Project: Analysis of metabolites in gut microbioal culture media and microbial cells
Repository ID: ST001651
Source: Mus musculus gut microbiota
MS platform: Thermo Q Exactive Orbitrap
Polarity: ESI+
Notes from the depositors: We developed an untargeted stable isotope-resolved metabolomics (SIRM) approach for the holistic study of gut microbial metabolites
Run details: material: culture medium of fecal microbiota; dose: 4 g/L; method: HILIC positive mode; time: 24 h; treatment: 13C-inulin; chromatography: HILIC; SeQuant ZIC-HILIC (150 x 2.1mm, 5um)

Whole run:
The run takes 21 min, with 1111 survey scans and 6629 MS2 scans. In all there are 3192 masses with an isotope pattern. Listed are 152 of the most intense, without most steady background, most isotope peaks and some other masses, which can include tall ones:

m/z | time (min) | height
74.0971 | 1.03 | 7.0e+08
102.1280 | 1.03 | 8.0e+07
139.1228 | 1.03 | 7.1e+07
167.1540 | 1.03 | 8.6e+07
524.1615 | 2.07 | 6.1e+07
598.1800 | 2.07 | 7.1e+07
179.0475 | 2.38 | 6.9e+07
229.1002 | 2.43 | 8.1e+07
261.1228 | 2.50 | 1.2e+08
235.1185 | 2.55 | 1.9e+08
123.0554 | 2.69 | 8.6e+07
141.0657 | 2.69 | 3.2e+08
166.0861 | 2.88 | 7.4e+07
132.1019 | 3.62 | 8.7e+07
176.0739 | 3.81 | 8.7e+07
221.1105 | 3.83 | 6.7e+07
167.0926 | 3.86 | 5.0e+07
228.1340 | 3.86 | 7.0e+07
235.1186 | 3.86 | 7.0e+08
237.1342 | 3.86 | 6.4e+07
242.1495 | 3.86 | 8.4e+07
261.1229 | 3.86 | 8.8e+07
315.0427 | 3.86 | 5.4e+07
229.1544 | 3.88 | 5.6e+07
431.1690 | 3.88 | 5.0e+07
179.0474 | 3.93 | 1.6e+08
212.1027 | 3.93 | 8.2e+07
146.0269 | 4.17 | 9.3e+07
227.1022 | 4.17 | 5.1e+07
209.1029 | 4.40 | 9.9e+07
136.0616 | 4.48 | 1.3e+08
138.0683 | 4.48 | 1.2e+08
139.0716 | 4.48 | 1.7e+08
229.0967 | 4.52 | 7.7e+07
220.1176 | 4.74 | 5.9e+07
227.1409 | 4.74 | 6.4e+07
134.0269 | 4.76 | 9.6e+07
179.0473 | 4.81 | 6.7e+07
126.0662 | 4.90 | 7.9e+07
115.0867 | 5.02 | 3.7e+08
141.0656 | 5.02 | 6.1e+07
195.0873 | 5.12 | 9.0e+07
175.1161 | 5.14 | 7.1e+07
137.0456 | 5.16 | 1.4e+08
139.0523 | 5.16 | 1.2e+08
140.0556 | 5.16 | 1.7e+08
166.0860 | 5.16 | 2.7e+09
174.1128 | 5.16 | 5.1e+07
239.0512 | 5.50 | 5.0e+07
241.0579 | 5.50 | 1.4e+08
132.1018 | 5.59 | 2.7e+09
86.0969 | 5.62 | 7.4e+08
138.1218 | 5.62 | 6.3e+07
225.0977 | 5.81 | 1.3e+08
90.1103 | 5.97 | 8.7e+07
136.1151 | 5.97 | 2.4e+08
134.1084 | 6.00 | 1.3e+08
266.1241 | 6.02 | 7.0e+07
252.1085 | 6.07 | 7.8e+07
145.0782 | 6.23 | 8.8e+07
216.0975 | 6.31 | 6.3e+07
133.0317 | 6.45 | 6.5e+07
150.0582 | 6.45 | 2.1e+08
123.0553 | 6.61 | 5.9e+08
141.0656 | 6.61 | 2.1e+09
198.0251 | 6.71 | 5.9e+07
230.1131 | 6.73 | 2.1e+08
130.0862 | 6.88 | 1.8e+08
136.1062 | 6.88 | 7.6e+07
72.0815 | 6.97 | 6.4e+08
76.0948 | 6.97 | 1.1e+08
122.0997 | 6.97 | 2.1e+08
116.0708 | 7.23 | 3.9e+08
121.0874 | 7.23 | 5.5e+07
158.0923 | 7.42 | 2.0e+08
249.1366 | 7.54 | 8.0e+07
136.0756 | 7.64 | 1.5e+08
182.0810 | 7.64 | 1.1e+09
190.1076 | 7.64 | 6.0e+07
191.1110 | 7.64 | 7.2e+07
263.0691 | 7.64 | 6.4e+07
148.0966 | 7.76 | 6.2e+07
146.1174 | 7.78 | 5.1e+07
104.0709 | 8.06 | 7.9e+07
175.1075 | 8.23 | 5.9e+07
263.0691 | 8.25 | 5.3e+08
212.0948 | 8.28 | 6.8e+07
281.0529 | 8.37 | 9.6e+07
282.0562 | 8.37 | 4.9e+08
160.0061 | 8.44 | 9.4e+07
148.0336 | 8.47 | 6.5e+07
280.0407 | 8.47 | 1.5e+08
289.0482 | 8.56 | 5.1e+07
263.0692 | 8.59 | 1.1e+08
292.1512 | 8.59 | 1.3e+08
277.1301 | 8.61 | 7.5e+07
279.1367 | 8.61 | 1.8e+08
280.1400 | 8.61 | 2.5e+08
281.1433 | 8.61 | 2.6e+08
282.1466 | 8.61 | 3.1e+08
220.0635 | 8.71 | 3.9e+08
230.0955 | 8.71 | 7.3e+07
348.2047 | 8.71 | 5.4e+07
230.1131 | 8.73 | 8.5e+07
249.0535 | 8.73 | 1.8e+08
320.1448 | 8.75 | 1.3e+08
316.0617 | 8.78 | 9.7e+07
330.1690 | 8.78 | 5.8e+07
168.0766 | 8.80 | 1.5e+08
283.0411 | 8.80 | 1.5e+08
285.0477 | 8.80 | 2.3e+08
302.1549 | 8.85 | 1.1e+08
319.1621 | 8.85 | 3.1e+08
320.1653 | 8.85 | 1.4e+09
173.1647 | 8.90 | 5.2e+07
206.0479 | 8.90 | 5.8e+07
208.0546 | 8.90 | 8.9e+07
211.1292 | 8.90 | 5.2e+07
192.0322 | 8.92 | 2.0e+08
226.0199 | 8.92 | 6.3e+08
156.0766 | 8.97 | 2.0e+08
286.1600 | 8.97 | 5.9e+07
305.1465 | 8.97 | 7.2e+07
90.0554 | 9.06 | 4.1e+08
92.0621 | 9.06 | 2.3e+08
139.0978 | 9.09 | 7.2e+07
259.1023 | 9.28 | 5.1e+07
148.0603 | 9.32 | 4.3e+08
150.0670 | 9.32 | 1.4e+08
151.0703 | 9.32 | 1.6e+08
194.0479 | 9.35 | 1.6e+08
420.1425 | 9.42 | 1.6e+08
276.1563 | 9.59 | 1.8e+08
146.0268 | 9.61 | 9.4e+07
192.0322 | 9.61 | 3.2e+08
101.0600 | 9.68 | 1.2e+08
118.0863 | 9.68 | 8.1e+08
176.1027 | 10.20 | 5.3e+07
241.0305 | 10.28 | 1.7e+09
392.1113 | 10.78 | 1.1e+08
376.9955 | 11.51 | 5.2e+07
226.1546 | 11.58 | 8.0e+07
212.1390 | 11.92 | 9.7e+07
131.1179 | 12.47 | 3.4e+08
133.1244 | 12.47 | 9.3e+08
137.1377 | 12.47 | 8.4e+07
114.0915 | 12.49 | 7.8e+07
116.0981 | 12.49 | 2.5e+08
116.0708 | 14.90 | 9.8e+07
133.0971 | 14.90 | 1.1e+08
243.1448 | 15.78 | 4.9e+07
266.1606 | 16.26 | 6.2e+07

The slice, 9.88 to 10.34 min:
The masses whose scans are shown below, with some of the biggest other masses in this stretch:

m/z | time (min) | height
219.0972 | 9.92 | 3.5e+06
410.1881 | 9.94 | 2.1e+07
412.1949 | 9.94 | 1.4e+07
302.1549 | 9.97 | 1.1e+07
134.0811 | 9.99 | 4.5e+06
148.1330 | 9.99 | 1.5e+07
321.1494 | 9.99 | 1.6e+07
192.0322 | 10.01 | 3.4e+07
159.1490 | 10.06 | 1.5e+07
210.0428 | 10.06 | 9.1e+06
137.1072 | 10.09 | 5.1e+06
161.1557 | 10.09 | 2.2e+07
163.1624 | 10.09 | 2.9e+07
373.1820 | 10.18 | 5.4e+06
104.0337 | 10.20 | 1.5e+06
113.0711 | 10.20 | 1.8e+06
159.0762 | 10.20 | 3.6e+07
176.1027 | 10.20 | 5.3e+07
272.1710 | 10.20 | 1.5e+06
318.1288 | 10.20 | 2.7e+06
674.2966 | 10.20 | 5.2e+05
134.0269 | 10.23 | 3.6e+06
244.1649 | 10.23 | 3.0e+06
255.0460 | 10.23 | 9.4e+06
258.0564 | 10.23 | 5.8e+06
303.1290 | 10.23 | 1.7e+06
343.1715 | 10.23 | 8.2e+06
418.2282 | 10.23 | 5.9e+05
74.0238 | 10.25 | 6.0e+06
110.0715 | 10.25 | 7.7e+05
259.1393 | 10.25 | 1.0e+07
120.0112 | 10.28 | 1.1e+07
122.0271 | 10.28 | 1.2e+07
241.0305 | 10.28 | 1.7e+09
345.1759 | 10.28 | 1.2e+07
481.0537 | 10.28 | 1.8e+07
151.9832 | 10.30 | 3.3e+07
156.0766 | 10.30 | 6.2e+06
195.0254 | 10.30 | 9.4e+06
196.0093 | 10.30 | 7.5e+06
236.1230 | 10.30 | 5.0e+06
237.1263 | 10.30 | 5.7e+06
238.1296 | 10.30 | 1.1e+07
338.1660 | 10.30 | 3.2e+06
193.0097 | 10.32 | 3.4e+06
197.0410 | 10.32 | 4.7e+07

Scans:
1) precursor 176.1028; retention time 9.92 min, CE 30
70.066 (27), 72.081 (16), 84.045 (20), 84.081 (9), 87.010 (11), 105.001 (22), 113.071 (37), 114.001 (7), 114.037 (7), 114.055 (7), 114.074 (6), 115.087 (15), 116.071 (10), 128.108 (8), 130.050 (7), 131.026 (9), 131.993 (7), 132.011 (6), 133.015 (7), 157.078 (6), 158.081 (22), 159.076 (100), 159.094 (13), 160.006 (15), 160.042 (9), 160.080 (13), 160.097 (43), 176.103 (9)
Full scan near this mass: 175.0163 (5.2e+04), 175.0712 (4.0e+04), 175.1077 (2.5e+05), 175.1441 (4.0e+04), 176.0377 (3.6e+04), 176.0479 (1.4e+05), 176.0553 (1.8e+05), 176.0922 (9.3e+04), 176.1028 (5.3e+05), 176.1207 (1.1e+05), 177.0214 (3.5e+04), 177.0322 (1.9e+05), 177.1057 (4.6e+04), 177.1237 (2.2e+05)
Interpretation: Losses from the precursor: NH3 to 159.076. [M+H]+ of C6H13N3O3; a weak lead is Citrulline, NC(=O)NCCCC(N)C(=O)O or something close to it. The spectrum may be mixed.
Structure candidates for C6H13N3O3 [M+H]+, most likely first: Citrulline, NC(=O)NCCCC(N)C(=O)O (25%); none of these (75%)

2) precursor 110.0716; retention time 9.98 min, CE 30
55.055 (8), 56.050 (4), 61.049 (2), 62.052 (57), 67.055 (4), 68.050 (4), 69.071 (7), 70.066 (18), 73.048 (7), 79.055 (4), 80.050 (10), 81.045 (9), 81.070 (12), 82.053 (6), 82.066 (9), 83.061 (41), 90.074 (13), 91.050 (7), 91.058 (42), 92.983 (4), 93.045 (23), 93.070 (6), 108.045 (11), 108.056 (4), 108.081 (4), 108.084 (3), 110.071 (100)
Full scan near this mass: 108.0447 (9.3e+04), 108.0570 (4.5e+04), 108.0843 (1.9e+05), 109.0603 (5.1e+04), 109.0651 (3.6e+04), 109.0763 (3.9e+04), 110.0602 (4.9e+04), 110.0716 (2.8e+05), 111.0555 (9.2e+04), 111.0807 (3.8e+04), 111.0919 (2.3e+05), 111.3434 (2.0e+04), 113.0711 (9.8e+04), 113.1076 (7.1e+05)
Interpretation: Losses from the precursor: NH3 to 93.045, HCN to 83.061. The ion is C5H8N3+. May be an in-source fragment.

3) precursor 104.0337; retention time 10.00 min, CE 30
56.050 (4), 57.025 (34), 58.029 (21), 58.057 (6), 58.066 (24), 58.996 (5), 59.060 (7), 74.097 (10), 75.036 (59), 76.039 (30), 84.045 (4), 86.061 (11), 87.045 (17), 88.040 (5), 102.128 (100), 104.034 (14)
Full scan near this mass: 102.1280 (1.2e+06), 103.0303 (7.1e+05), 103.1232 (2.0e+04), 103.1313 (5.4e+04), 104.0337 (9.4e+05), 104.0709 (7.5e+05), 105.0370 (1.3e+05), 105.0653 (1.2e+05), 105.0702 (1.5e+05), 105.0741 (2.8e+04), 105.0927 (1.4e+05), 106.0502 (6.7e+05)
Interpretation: Losses from the precursor: CO to 76.039, CH2O2 to 58.029. Fragments with one fitting formula: 76.039 C2H6NO2+, 58.029 C2H4NO+.

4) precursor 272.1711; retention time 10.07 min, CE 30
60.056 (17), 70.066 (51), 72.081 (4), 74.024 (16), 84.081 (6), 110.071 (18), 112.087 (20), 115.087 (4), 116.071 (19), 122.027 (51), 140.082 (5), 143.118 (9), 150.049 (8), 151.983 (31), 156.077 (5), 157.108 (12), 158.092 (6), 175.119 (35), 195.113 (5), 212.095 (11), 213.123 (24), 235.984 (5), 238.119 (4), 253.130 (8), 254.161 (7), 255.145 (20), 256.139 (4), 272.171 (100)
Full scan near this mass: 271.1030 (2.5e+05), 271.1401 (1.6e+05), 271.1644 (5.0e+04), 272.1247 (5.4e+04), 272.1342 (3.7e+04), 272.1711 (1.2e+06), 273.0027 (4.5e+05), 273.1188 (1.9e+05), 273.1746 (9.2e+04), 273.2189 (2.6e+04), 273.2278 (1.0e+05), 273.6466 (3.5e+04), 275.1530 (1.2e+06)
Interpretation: C11H22N5O3+; most likely C11H21N5O3 as [M+H]+. No structure assigned.

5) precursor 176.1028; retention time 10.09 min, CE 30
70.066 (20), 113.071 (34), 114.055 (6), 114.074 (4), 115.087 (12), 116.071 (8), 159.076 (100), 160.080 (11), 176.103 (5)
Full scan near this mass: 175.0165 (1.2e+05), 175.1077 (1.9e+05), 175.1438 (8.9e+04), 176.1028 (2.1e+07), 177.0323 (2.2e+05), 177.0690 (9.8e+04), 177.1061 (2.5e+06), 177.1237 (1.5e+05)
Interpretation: C6H13N3O3, seen as [M+H]+. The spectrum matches Citrulline, NC(=O)NCCCC(N)C(=O)O (MSI level 2). Compound class: Organic acids and derivatives / Carboxylic acids and derivatives.

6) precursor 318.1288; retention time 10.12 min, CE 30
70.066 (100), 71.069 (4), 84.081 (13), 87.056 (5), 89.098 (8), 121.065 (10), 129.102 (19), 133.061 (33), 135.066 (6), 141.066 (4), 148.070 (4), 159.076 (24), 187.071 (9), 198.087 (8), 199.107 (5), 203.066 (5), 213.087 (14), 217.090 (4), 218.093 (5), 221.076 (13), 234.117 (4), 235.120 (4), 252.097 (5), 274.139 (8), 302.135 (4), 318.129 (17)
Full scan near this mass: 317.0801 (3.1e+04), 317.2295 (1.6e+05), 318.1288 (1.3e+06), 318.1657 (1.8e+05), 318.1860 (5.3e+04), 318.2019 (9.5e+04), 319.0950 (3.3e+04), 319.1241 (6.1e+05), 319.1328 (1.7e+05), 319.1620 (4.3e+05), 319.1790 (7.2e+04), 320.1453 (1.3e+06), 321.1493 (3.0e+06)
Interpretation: Formula only (level 4): C12H19N3O7, [M+H]+.

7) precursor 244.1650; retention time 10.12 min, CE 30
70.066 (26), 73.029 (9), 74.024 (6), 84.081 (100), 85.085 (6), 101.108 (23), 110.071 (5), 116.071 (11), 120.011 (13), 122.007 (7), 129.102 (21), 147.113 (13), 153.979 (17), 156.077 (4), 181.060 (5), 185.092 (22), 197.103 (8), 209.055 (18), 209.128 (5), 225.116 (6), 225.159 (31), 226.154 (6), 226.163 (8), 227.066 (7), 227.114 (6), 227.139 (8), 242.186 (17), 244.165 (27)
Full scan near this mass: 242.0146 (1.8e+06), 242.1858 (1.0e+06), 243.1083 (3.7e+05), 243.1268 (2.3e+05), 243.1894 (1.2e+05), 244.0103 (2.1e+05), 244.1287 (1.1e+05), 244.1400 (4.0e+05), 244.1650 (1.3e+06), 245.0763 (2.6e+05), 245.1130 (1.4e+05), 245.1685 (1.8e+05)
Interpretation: Losses from the precursor: C3H9N to 185.092. Likely Lysylproline, NCCCCC(N)C(=O)N1CCCC1C(=O)O or a close isomer (C11H21N3O3, [M+H]+). Class: Carboxylic acids and derivatives.
Structure candidates for C11H21N3O3 [M+H]+, most likely first: Lysylproline, NCCCCC(N)C(=O)N1CCCC1C(=O)O (30%); none of these (70%)

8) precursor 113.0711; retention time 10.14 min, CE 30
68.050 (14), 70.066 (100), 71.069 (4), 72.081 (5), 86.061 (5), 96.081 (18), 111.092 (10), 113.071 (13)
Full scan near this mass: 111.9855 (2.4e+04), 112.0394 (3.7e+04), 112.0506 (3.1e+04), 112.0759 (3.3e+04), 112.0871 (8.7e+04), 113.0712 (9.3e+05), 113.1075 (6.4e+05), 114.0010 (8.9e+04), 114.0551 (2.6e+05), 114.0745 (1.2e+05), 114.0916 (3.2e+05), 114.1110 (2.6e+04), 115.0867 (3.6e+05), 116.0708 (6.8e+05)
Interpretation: Elutes with scan 5, which has this ion among its fragments, so it may be a piece broken off in the ion source. Going by this scan only: Losses from the precursor: HNCO to 70.066, CH3NO to 68.050. C5H9N2O+; most likely C5H8N2O as [M+H]+. No structure assigned.

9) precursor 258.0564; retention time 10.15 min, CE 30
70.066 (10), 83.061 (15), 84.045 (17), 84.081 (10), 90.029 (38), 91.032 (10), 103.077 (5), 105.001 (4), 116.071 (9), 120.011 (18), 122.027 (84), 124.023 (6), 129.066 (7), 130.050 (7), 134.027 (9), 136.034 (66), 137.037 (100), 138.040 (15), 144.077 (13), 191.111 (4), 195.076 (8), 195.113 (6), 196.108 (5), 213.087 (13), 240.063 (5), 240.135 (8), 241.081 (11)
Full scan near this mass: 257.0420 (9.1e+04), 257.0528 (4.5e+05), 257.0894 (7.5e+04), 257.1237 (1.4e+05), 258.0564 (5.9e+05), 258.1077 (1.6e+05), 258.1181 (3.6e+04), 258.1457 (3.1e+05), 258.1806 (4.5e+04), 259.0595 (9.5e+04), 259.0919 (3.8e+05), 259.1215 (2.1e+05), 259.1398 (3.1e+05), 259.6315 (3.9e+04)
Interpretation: The ion is C6H16N3O4S2+. This ion alone may not settle the call.

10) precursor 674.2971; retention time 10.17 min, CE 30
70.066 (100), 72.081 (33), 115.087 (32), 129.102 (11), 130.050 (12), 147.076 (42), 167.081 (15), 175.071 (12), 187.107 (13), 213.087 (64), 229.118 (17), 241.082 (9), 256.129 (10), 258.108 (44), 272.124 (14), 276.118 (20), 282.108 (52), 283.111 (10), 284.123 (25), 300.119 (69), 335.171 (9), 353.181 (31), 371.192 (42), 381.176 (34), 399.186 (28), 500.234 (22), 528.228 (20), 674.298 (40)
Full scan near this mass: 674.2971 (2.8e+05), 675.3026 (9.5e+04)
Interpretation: Fragments with one fitting formula: 147.076 C5H11N2O3+, 130.050 C5H8NO3+, 115.087 C5H11N2O+, 72.081 C4H10N+, 70.066 C4H8N+. Often a marker: 70.066 (proline immonium); isomers are possible.

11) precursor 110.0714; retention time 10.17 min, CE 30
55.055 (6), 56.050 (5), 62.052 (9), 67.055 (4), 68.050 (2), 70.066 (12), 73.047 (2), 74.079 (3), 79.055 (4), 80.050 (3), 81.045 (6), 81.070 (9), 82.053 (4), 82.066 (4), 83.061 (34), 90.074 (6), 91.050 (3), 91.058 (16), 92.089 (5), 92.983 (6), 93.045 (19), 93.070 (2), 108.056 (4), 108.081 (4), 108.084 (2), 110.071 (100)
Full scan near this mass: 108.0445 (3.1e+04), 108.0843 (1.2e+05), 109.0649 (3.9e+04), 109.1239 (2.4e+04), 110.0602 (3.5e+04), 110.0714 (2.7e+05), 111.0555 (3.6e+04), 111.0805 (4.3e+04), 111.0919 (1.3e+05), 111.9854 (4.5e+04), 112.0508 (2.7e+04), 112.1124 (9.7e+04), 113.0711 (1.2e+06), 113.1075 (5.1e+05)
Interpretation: Elutes with scan 4, whose fragments include this mass, so it may be a piece formed before the scan. Without that clue: The ion is C5H8N3+. May be an in-source fragment.

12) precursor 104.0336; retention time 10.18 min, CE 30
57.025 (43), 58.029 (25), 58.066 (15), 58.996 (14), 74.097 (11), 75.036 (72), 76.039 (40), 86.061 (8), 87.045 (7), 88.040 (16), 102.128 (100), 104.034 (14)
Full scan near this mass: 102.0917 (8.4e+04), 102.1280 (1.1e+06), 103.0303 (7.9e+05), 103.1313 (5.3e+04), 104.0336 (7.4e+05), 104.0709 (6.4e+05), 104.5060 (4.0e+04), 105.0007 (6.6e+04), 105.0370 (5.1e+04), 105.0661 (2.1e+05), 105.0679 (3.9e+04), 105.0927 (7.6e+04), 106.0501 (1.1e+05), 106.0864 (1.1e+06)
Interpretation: Losses from the precursor: CO to 76.039, CH2O2 to 58.029. Fragments with one fitting formula: 88.040 C3H6NO2+, 76.039 C2H6NO2+, 58.029 C2H4NO+.

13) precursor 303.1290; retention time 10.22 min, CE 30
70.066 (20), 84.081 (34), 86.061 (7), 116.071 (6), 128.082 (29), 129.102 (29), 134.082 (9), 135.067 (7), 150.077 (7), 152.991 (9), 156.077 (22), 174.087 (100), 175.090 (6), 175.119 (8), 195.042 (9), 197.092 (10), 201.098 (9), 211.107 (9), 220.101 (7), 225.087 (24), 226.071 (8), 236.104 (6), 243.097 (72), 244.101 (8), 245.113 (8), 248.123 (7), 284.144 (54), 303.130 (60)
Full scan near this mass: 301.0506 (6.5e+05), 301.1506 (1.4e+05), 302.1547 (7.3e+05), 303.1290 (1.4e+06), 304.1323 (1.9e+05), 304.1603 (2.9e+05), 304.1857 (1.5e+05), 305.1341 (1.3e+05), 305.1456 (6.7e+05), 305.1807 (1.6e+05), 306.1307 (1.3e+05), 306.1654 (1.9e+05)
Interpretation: Losses from the precursor: C5H7NO3 to 174.087. Tentative composition C11H19N4O6+. This ion alone may not settle the call.

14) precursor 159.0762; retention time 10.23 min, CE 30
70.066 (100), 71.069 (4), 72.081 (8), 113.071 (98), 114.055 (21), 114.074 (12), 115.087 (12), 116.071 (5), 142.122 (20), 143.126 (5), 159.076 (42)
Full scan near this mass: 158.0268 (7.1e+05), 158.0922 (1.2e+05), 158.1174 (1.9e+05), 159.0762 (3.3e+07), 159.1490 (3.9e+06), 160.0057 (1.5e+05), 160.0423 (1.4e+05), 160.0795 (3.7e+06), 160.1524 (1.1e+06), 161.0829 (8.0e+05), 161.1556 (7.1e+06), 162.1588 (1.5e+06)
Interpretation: Appears at about the same time as scan 5, and together they fit one molecule, C6H13N3O3, as [M+H]+ there and [M+H-NH3]+ here. So this ion is probably C6H11N2O3+.

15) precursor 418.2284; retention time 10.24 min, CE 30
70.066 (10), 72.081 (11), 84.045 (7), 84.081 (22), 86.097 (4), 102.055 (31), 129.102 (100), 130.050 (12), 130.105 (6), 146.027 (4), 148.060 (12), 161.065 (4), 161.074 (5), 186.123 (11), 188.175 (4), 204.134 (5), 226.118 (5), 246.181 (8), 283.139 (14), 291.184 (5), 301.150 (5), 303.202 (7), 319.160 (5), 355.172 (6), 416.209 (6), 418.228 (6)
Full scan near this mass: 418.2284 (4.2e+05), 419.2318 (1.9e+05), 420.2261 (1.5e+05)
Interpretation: Fragments with one fitting formula: 130.050 C5H8NO3+, 129.102 C6H13N2O+, 102.055 C4H8NO2+, 84.081 C5H10N+, 72.081 C4H10N+. Often a marker: 84.081 (lysine or pipecolate immonium); isomers are possible.

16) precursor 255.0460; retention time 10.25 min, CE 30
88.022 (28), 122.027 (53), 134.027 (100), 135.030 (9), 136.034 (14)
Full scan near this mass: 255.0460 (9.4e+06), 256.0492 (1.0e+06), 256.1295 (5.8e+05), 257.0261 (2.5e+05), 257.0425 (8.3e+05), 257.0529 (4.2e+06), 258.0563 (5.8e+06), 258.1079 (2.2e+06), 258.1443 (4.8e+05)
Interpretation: C7H15N2O4S2+; most likely C7H14N2O4S2 as [M+H]+. No structure assigned. Class: Carboxylic acids and derivatives.
Structure candidates for C7H14N2O4S2 [M+H]+, most likely first: Djenkolic Acid, NC(CSCSCC(N)C(=O)O)C(=O)O (44%); NC(CCSSCC(N)C(=O)O)C(=O)O (24%); O=C(O)C(CS)NCNC(CS)C(=O)O (8%); CC(SSCC(N)C(=O)O)C(N)C(=O)O (4%); O=C(O)CSCNCNCSCC(=O)O (3%); none of these (17%)

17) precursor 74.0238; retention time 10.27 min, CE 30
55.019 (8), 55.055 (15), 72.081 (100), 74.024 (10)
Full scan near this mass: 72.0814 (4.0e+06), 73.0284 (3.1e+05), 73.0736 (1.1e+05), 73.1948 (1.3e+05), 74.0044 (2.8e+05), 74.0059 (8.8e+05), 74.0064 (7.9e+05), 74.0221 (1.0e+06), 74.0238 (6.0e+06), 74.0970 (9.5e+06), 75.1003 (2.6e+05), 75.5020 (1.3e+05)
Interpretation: The ion is C2H4NO2+. May be an in-source fragment. The spectrum may be mixed.

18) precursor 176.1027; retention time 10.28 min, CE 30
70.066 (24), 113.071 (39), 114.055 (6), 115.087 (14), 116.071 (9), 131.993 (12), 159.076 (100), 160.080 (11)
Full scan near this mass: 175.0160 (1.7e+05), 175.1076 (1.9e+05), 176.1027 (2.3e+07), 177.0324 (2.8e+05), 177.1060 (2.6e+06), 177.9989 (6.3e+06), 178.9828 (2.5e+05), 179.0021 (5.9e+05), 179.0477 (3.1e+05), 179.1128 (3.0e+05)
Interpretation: Neutral formula C6H13N3O3 ([M+H]+); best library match Citrulline, SMILES NC(=O)NCCCC(N)C(=O)O. (Organic acids and derivatives / Carboxylic acids and derivatives)

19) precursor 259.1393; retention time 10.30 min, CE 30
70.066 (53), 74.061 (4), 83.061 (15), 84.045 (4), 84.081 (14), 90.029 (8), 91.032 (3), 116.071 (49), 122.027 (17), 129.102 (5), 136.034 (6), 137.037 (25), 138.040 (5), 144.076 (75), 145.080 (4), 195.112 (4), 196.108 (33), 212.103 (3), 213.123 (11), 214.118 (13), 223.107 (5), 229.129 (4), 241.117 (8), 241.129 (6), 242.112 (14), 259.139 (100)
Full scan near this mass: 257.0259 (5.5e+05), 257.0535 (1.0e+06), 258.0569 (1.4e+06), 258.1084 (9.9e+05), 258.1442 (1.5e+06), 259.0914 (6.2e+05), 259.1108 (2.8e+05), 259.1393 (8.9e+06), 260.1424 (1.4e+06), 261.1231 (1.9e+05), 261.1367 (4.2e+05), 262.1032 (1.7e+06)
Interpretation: Tentative composition C10H19N4O4+.
Structure candidates for C10H18N4O4 [M+H]+, most likely first: NC(CCCN=C1NC(=O)C(CCO)N1)C(=O)O (10%); CC1(CO)NC(=NCCCC(N)C(=O)O)NC1=O (9%); none of these (81%)

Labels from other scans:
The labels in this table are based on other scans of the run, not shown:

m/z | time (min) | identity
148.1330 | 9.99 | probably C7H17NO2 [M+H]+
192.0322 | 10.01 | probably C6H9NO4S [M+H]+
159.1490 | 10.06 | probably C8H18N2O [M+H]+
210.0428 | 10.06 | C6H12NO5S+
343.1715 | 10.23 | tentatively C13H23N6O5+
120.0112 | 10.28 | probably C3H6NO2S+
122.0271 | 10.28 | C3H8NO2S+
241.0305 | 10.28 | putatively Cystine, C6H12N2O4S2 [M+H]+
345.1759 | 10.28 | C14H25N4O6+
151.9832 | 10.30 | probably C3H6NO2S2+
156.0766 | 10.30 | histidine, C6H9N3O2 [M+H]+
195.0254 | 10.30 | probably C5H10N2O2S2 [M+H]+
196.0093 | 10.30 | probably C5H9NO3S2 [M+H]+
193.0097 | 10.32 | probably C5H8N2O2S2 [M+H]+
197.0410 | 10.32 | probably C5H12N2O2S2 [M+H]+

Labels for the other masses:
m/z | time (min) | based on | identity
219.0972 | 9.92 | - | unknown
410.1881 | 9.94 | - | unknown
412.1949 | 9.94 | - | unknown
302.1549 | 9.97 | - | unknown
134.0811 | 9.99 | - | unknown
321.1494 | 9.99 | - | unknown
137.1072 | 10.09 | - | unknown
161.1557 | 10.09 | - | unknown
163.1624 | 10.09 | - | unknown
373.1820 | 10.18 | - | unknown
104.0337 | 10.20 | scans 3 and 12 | unknown
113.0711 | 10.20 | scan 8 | probably C5H8N2O [M+H]+
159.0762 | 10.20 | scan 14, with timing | probably [M+H-NH3]+ of the molecule that gives 176.1027 (putatively Citrulline)
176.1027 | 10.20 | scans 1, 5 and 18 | putatively Citrulline, C6H13N3O3 [M+H]+
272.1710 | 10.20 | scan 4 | probably C11H21N5O3 [M+H]+
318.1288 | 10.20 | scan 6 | probably C12H19N3O7 [M+H]+
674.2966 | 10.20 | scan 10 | unknown
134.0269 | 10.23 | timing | probably an in-source fragment of the molecule that gives 255.0460 (C7H14N2O4S2)
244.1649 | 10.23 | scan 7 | likely Lysylproline or an isomer, C11H21N3O3 [M+H]+
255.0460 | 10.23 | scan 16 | probably C7H14N2O4S2 [M+H]+
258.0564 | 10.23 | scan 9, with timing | probably [M+NH4]+ of the molecule that gives 241.0305 (putatively Cystine)
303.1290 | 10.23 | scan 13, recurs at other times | tentatively C11H19N4O6+ (perhaps background, or a peak's tail)
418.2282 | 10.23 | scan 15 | unknown
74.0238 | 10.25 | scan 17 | probably C2H4NO2+ (the spectrum may be mixed)
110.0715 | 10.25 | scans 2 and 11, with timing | C5H8N3+, probably an in-source fragment of the molecule that gives 272.1710 (C11H21N5O3)
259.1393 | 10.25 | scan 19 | tentatively C10H19N4O4+
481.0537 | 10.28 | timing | probably [2M+H]+ of the molecule that gives 241.0305 (putatively Cystine)
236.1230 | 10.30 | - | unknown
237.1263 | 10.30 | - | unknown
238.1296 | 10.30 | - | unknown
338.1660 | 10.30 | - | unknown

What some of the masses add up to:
- At 10.20 min, 2 masses probably come from one molecule, putatively Citrulline (C6H13N3O3): 176.1027 [M+H]+ and 159.0762 [M+H-NH3]+.
- At 10.20 min, 2 masses probably come from one molecule, C11H21N5O3: 272.1710 [M+H]+ and 110.0715 fragment.
- At 10.23 min, 2 masses probably come from one molecule, C7H14N2O4S2: 255.0460 [M+H]+ and 134.0269 fragment.
- At 10.28 min, 3 masses probably come from one molecule, putatively Cystine (C6H12N2O4S2): 241.0305 [M+H]+, 258.0564 [M+NH4]+ and 481.0537 [2M+H]+.